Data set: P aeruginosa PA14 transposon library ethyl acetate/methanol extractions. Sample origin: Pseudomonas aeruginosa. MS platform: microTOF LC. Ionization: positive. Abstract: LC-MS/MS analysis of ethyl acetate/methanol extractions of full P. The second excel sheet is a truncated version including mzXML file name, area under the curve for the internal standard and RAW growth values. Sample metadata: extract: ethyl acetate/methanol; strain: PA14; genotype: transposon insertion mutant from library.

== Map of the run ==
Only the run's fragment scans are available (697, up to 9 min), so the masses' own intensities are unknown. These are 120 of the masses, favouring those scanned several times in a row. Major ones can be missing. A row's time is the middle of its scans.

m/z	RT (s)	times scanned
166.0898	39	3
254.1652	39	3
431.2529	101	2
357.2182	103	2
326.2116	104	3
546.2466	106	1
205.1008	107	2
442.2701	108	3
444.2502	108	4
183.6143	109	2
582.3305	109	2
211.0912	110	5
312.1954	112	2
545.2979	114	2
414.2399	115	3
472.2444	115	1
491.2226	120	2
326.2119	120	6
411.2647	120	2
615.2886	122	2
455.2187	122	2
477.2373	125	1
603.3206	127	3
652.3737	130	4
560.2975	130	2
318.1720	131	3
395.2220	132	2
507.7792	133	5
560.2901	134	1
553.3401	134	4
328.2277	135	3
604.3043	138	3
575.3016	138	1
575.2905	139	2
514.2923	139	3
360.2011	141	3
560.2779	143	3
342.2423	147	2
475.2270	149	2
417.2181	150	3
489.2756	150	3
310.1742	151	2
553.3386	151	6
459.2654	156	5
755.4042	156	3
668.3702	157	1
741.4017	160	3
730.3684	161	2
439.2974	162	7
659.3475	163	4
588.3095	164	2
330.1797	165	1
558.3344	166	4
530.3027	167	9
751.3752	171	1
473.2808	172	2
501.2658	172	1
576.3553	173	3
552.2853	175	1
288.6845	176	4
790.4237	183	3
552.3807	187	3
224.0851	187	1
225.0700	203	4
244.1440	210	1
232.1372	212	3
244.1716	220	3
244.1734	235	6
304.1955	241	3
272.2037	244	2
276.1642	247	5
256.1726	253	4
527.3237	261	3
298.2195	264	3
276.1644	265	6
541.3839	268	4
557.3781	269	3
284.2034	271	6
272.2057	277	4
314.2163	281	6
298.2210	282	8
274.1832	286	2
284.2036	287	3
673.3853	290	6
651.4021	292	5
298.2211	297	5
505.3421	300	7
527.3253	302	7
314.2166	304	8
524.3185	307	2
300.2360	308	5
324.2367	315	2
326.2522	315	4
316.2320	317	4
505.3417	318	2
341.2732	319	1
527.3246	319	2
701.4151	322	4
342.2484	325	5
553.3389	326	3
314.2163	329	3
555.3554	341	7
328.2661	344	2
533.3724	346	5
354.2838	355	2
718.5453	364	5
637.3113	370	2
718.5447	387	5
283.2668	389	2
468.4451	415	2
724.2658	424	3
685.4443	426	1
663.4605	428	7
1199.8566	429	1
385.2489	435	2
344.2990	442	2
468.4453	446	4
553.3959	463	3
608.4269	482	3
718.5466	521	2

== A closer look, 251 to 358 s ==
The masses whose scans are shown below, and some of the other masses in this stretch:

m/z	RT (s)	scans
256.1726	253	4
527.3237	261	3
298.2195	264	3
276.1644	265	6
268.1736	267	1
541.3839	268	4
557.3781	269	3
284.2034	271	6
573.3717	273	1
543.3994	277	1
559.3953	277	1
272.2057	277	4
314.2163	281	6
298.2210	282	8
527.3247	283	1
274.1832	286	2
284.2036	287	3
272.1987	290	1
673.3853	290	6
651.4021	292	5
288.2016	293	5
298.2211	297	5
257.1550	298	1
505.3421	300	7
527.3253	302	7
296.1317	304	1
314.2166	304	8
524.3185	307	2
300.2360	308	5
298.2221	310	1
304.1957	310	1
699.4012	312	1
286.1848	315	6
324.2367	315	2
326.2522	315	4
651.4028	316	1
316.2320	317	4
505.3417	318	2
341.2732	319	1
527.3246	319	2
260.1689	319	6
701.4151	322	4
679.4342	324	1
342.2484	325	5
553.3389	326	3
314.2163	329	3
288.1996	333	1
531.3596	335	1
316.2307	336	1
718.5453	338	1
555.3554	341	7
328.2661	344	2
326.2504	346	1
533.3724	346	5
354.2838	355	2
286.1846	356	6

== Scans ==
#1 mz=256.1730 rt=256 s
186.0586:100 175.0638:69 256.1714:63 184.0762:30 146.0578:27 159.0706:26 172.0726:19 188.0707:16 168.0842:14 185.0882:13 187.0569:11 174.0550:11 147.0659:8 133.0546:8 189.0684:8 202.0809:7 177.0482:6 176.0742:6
Probably not a sample metabolite as such: calcium adduct ion, CaC13H28O2+.

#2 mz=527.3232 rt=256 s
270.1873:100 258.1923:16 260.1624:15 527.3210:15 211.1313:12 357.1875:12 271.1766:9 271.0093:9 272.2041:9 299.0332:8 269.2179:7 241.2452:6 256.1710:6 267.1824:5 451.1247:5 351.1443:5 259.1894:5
Best ion formula, uncertain: C26H48NaO9+. This scan alone may not settle the call. Some main peaks are unassigned, so the spectrum may be mixed.

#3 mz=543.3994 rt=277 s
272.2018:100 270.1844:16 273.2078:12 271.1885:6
Best ion formula, uncertain: C36H51N2O2+.
Fragment ions: m/z 270.1844 C18H24NO+ | m/z 272.2018 C18H26NO+

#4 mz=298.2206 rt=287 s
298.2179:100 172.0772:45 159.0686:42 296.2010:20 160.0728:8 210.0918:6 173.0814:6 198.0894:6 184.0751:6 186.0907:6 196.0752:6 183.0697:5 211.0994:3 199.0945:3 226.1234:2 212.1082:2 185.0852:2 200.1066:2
Tentatively CCCCCCCCC=CCc1cc(=O)c2ccccc2[nH]1 or a related isomer (C20H27NO, [M+H]+). Class: Quinolines and derivatives.
Fragment ions: m/z 172.0772 C11H10NO+ | m/z 184.0751 C12H10NO+ | m/z 186.0907 C12H12NO+ | m/z 198.0894 C13H12NO+ | m/z 200.1066 C13H14NO+ (loss of C7H14) | m/z 212.1082 C14H14NO+ (loss of C6H14) | m/z 226.1234 C15H16NO+ (loss of C5H12) | m/z 298.2179 C20H28NO+ (precursor)

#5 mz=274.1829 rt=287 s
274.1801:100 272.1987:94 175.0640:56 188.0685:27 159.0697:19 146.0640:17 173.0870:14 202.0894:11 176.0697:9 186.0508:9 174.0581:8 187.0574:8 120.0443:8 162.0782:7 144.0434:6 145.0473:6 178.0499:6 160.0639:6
Best ion formula, uncertain: C17H24NO2+.

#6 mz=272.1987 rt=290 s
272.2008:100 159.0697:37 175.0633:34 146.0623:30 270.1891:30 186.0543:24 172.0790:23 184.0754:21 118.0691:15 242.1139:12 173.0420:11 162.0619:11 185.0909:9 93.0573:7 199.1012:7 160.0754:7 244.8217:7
Probably not a sample metabolite as such: magnesium adduct ion, MgC13H27N3Na+. This scan alone may not settle the call.

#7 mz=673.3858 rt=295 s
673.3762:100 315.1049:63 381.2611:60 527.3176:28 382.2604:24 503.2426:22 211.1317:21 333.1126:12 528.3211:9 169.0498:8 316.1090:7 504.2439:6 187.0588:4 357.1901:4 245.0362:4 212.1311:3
Tentatively Rha-Rha-C10-C10, CCCCCCCC(CC(=O)O)OC(=O)CC(CCCCCCC)OC1OC(C)C(O)C(O)C1OC1OC(C)C(O)C(O)C1O or a related isomer (C32H58O13, [M+Na]+). Class: Fatty Acyls.
Fragment ions: m/z 169.0498 C8H9O4+ | m/z 527.3176 C26H48NaO9+ | m/z 673.3762 C32H58NaO13+ (precursor)

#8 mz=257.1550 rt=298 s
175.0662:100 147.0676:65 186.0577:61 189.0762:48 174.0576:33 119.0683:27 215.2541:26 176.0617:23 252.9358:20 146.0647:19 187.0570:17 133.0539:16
Best ion formula, uncertain: C17H21O2+. This ion alone may not settle the call. Some main peaks are unassigned, so the spectrum may be mixed.

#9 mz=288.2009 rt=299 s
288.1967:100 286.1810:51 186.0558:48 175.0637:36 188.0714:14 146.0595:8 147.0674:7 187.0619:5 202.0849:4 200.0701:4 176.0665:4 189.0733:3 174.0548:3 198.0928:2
Probably not a sample metabolite as such: calcium adduct ion, CaC17H30N+.

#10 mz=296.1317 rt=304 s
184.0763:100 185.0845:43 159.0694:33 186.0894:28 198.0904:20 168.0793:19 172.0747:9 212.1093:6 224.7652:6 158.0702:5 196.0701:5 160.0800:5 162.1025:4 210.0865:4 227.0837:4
Probably not a sample metabolite as such: calcium adduct ion, CaC14H24O4+.

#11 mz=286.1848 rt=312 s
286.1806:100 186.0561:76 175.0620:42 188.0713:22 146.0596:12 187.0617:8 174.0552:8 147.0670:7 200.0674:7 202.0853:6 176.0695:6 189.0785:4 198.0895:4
Probably not a sample metabolite as such: calcium adduct ion, CaC17H28N+.

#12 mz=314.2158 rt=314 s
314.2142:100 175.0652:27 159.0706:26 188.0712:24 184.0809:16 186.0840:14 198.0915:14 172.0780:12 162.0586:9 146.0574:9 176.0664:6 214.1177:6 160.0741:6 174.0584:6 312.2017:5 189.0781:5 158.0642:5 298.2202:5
Best ion formula, uncertain: C20H28NO2+. This scan alone may not settle the call.

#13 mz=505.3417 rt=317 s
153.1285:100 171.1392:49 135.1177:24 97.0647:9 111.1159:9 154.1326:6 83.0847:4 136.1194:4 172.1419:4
[M+H]+ of C26H48O9; probably Rha-C10-C10, CCCCCCCC(CC(=O)O)OC(=O)CC(CCCCCCC)OC1OC(C)C(O)C(O)C1O or a near isomer. Class: Fatty Acyls.
Fragment ions: m/z 83.0847 C6H11+ | m/z 97.0647 C6H9O+ | m/z 111.1159 C8H15+ | m/z 135.1177 C10H15+ | m/z 153.1285 C10H17O+ | m/z 171.1392 C10H19O2+

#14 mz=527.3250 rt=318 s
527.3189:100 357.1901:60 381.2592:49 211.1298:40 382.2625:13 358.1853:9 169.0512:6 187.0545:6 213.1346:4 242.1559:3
Elutes with scan 13, and together they fit one molecule, C26H48O9, as [M+H]+ there and [M+Na]+ here. [M+Na]+ of C26H48O9; probably Rha-C10-C10, CCCCCCCC(CC(=O)O)OC(=O)CC(CCCCCCC)OC1OC(C)C(O)C(O)C1O or a near isomer. Class: Fatty Acyls.
Fragment ions: m/z 169.0512 C8H9O4+ | m/z 211.1298 C10H20NaO3+ | m/z 381.2592 C20H38NaO5+ | m/z 527.3189 C26H48NaO9+ (precursor)

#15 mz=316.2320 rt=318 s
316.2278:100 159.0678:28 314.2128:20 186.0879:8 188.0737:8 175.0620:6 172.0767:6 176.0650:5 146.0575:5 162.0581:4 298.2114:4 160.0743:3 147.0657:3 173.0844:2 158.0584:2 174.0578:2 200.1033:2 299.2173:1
C20H30NO2+; most likely C20H29NO2 as [M+H]+. No structure assigned.

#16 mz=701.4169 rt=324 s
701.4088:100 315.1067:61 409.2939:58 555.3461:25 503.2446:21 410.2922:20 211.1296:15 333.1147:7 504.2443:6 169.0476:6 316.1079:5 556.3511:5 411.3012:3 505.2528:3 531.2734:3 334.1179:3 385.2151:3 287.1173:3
Tentatively CCCCCCCCCC(CC(=O)O)OC(=O)CC(CCCCCCC)OC1OC(C)C(O)C(O)C1OC1OC(C)C(O)C(O)C1O or a related isomer (C34H62O13, [M+Na]+). Class: Fatty Acyls.
Possible structures for C34H62O13 [M+Na]+ (probability): CCCCCCCCCC(CC(=O)O)OC(=O)CC(CCCCCCC)OC1OC(C)C(O)C(O)C1OC1OC(C)C(O)C(O)C1O: 38% | something else: 62%
Fragment ions: m/z 211.1296 C10H20NaO3+ | m/z 531.2734 C24H44NaO11+ | m/z 555.3461 C28H52NaO9+ | m/z 701.4088 C34H62NaO13+ (precursor)

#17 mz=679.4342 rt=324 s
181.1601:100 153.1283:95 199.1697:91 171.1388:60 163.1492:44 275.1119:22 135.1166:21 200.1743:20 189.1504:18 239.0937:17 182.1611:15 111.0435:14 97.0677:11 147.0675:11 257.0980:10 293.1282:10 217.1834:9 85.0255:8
Elutes with scan 16, and together they fit one molecule, C34H62O13, as [M+Na]+ there and [M+H]+ here. Without that clue: Tentatively CCCCCCCCCC(CC(=O)OC(CCCCCCC)CC(=O)O)OC1OC(C)C(O)C(O)C1OC1OC(C)C(O)C(O)C1O or a related isomer (C34H62O13, [M+H]+). Class: Fatty Acyls.
Possible structures for C34H62O13 [M+H]+ (probability): CCCCCCCCCC(CC(=O)OC(CCCCCCC)CC(=O)O)OC1OC(C)C(O)C(O)C1OC1OC(C)C(O)C(O)C1O: 18% | CCCCCCCCCC(CC(=O)O)OC(=O)CC(CCCCCCC)OC1OC(C)C(O)C(O)C1OC1OC(C)C(O)C(O)C1O: 14% | something else: 68%
Fragment ions: m/z 111.0435 C6H7O2+ | m/z 135.1166 C10H15+ | m/z 153.1283 C10H17O+ | m/z 163.1492 C12H19+ | m/z 171.1388 C10H19O2+ | m/z 181.1601 C12H21O+ | m/z 189.1504 C10H21O3+ | m/z 199.1697 C12H23O2+ | m/z 239.0937 C12H15O5+ | m/z 257.0980 C19H13O+ | m/z 275.1119 C12H19O7+

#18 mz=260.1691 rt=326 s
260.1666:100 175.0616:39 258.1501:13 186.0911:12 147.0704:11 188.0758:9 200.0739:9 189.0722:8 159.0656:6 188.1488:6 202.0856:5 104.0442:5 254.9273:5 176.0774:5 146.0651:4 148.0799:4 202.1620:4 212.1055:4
Probably not a sample metabolite as such: calcium adduct ion, CaC15H26N+. This scan alone may not settle the call.

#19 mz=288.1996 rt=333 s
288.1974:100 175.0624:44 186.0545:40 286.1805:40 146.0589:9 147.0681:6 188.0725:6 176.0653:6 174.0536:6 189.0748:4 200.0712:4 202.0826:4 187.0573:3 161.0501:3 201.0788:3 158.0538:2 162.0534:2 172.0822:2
Probably not a sample metabolite as such: calcium adduct ion, CaC17H30N+.

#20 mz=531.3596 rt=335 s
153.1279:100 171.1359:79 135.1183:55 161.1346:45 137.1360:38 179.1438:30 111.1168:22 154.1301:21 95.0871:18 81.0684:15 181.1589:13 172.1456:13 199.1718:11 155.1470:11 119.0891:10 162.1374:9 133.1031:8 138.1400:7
Best ion formula, uncertain: C28H51O9+. This scan alone may not settle the call.
Possible structures for C28H50O9 [M+H]+ (probability): CCCCC=CCCCC(CC(=O)OC(CCCCCCC)CC(=O)O)OC1OC(C)C(O)C(O)C1O: 22% | CCCCCCC=CCC(CC(=O)OC(CCCCCCC)CC(=O)O)OC1OC(C)C(O)C(O)C1O: 20% | something else: 58%
Fragment ions: m/z 81.0684 C6H9+ | m/z 95.0871 C7H11+ | m/z 111.1168 C8H15+ | m/z 135.1183 C10H15+ | m/z 153.1279 C10H17O+ | m/z 171.1359 C10H19O2+ | m/z 179.1438 C12H19O+ | m/z 181.1589 C12H21O+

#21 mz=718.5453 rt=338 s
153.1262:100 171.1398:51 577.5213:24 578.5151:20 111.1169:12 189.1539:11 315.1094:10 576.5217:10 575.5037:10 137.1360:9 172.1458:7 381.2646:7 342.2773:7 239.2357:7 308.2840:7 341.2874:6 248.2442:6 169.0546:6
C39H77NO8P+; most likely C39H76NO8P as [M+H]+. No structure assigned. This scan alone may not settle the call.
Fragment ions: m/z 111.1169 C8H15+ | m/z 153.1262 C10H17O+ | m/z 171.1398 C10H19O2+ | m/z 239.2357 C16H31O+ | m/z 341.2874 C24H37O+ | m/z 342.2773 C23H36NO+ | m/z 381.2646 C22H37O5+ | m/z 575.5037 C37H67O4+ | m/z 577.5213 C37H69O4+ | m/z 578.5151 C36H68NO4+

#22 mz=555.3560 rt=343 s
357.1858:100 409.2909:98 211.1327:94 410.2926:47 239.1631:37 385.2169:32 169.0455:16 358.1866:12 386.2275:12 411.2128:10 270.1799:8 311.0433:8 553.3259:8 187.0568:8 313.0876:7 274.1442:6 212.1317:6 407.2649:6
Tentatively CCCCCCCCCC(CC(=O)O)OC(=O)CC(CCCCCCC)OC1OC(C)C(O)C(O)C1O or a related isomer (C28H52O9, [M+Na]+). Class: Fatty Acyls.
Possible structures for C28H52O9 [M+Na]+ (probability): CCCCCCCCCC(CC(=O)O)OC(=O)CC(CCCCCCC)OC1OC(C)C(O)C(O)C1O: 40% | CCCCCCCCCC(CC(=O)OC(CCCCCCC)CC(=O)O)OC1OC(C)C(O)C(O)C1O: 15% | something else: 45%
Fragment ions: m/z 169.0455 C6H10NaO4+ | m/z 187.0568 C6H12NaO5+ | m/z 313.0876 C12H18NaO8+ | m/z 357.1858 C16H30NaO7+ | m/z 385.2169 C18H34NaO7+ | m/z 407.2649 C20H39O8+ | m/z 409.2909 C22H42NaO5+

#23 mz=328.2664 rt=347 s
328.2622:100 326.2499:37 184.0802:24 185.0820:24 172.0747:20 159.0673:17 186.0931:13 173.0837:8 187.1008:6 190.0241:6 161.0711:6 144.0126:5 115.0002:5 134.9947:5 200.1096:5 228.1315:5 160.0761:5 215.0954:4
The ion is C22H34NO+.

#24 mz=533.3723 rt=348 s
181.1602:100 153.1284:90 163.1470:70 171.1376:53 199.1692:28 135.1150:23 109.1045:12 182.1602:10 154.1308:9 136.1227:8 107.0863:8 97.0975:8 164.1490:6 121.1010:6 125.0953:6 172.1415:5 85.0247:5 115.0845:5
Tentatively CCCCCCCCCC(CC(=O)OC(CCCCCCC)CC(=O)O)OC1OC(C)C(O)C(O)C1O or a related isomer (C28H52O9, [M+H]+). Class: Fatty Acyls.
Possible structures for C28H52O9 [M+H]+ (probability): CCCCCCCCCC(CC(=O)OC(CCCCCCC)CC(=O)O)OC1OC(C)C(O)C(O)C1O: 26% | CCCCCCCCCC(CC(=O)O)OC(=O)CC(CCCCCCC)OC1OC(C)C(O)C(O)C1O: 18% | something else: 56%
Fragment ions: m/z 107.0863 C8H11+ | m/z 121.1010 C9H13+ | m/z 125.0953 C8H13O+ | m/z 135.1150 C10H15+ | m/z 153.1284 C10H17O+ | m/z 163.1470 C12H19+ | m/z 171.1376 C10H19O2+ | m/z 181.1602 C12H21O+ | m/z 199.1692 C12H23O2+

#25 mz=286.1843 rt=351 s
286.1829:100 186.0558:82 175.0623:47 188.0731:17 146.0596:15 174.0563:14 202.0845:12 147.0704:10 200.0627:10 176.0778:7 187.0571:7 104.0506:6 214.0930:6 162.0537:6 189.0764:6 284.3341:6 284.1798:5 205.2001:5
Probably not a sample metabolite as such: calcium adduct ion, CaC17H28N+.

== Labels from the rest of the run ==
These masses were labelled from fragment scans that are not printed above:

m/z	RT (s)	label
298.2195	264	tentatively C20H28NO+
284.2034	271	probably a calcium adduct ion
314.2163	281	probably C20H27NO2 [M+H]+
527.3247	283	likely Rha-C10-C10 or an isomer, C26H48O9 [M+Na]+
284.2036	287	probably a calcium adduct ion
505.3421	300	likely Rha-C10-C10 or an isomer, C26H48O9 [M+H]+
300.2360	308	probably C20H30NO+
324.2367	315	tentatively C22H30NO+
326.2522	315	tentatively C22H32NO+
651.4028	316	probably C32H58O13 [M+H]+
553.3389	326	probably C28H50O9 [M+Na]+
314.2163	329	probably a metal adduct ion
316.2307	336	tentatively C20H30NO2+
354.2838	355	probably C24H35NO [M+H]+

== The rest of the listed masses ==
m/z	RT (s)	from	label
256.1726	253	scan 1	probably a calcium adduct ion
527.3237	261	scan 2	tentatively C26H48NaO9+ (the spectrum may be mixed)
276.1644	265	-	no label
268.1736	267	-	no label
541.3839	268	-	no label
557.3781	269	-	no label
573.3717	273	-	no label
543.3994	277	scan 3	tentatively C36H51N2O2+
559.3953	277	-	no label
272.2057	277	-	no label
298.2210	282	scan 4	tentatively CCCCCCCCC=CCc1cc(=O)c2ccccc2[nH]1 or an isomer, C20H27NO [M+H]+
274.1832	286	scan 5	tentatively C17H24NO2+
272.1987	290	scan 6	probably a magnesium adduct ion
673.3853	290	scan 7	tentatively Rha-Rha-C10-C10 or an isomer, C32H58O13 [M+Na]+
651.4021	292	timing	probably [M+H]+ of the molecule that gives 673.3853 (tentatively Rha-Rha-C10-C10 or an isomer)
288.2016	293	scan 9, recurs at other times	probably a calcium adduct ion (perhaps background, or a peak's tail)
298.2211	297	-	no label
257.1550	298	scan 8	tentatively C17H21O2+ (the spectrum may be mixed)
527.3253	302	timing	probably [M+Na]+ of the molecule that gives 505.3421 (likely Rha-C10-C10 or an isomer)
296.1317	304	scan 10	probably a calcium adduct ion
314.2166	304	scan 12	tentatively C20H28NO2+
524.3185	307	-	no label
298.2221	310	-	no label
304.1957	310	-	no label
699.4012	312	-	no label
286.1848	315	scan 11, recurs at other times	probably a calcium adduct ion (perhaps background, or a peak's tail)
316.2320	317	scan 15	probably C20H29NO2 [M+H]+
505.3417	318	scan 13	likely Rha-C10-C10 or an isomer, C26H48O9 [M+H]+
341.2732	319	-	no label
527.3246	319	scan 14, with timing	probably [M+Na]+ of the molecule that gives 505.3417 (likely Rha-C10-C10 or an isomer)
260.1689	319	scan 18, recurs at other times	probably a calcium adduct ion (perhaps background, or a peak's tail)
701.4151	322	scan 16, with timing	tentatively CCCCCCCCCC(CC(=O)O)OC(=O)CC(CCCCCCC)OC1OC(C)C(O)C(O)C1OC1OC(C)C(O)C(O)C1O or an isomer, C34H62O13 [M+Na]+, though it may just be [M+Na]+ of the molecule that gives 679.4342 (C34H62O13)
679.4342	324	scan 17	tentatively CCCCCCCCCC(CC(=O)OC(CCCCCCC)CC(=O)O)OC1OC(C)C(O)C(O)C1OC1OC(C)C(O)C(O)C1O or an isomer, C34H62O13 [M+H]+
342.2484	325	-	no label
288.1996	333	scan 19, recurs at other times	probably a calcium adduct ion (perhaps background, or a peak's tail)
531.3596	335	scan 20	tentatively C28H51O9+
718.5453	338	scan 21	probably C39H76NO8P [M+H]+
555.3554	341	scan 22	tentatively CCCCCCCCCC(CC(=O)O)OC(=O)CC(CCCCCCC)OC1OC(C)C(O)C(O)C1O or an isomer, C28H52O9 [M+Na]+
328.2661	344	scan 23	probably C22H34NO+
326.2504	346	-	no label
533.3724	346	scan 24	tentatively CCCCCCCCCC(CC(=O)OC(CCCCCCC)CC(=O)O)OC1OC(C)C(O)C(O)C1O or an isomer, C28H52O9 [M+H]+
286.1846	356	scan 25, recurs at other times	probably a calcium adduct ion (perhaps background, or a peak's tail)

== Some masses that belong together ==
- At 290 s, 2 masses probably come from one molecule, tentatively Rha-Rha-C10-C10 or an isomer (C32H58O13): 673.3853 [M+Na]+ and 651.4021 [M+H]+.
- At 300 s, 2 masses probably come from one molecule, likely Rha-C10-C10 or an isomer (C26H48O9): 505.3421 [M+H]+ and 527.3253 [M+Na]+.
- At 318 s, 2 masses probably come from one molecule, likely Rha-C10-C10 or an isomer (C26H48O9): 505.3417 [M+H]+ and 527.3246 [M+Na]+.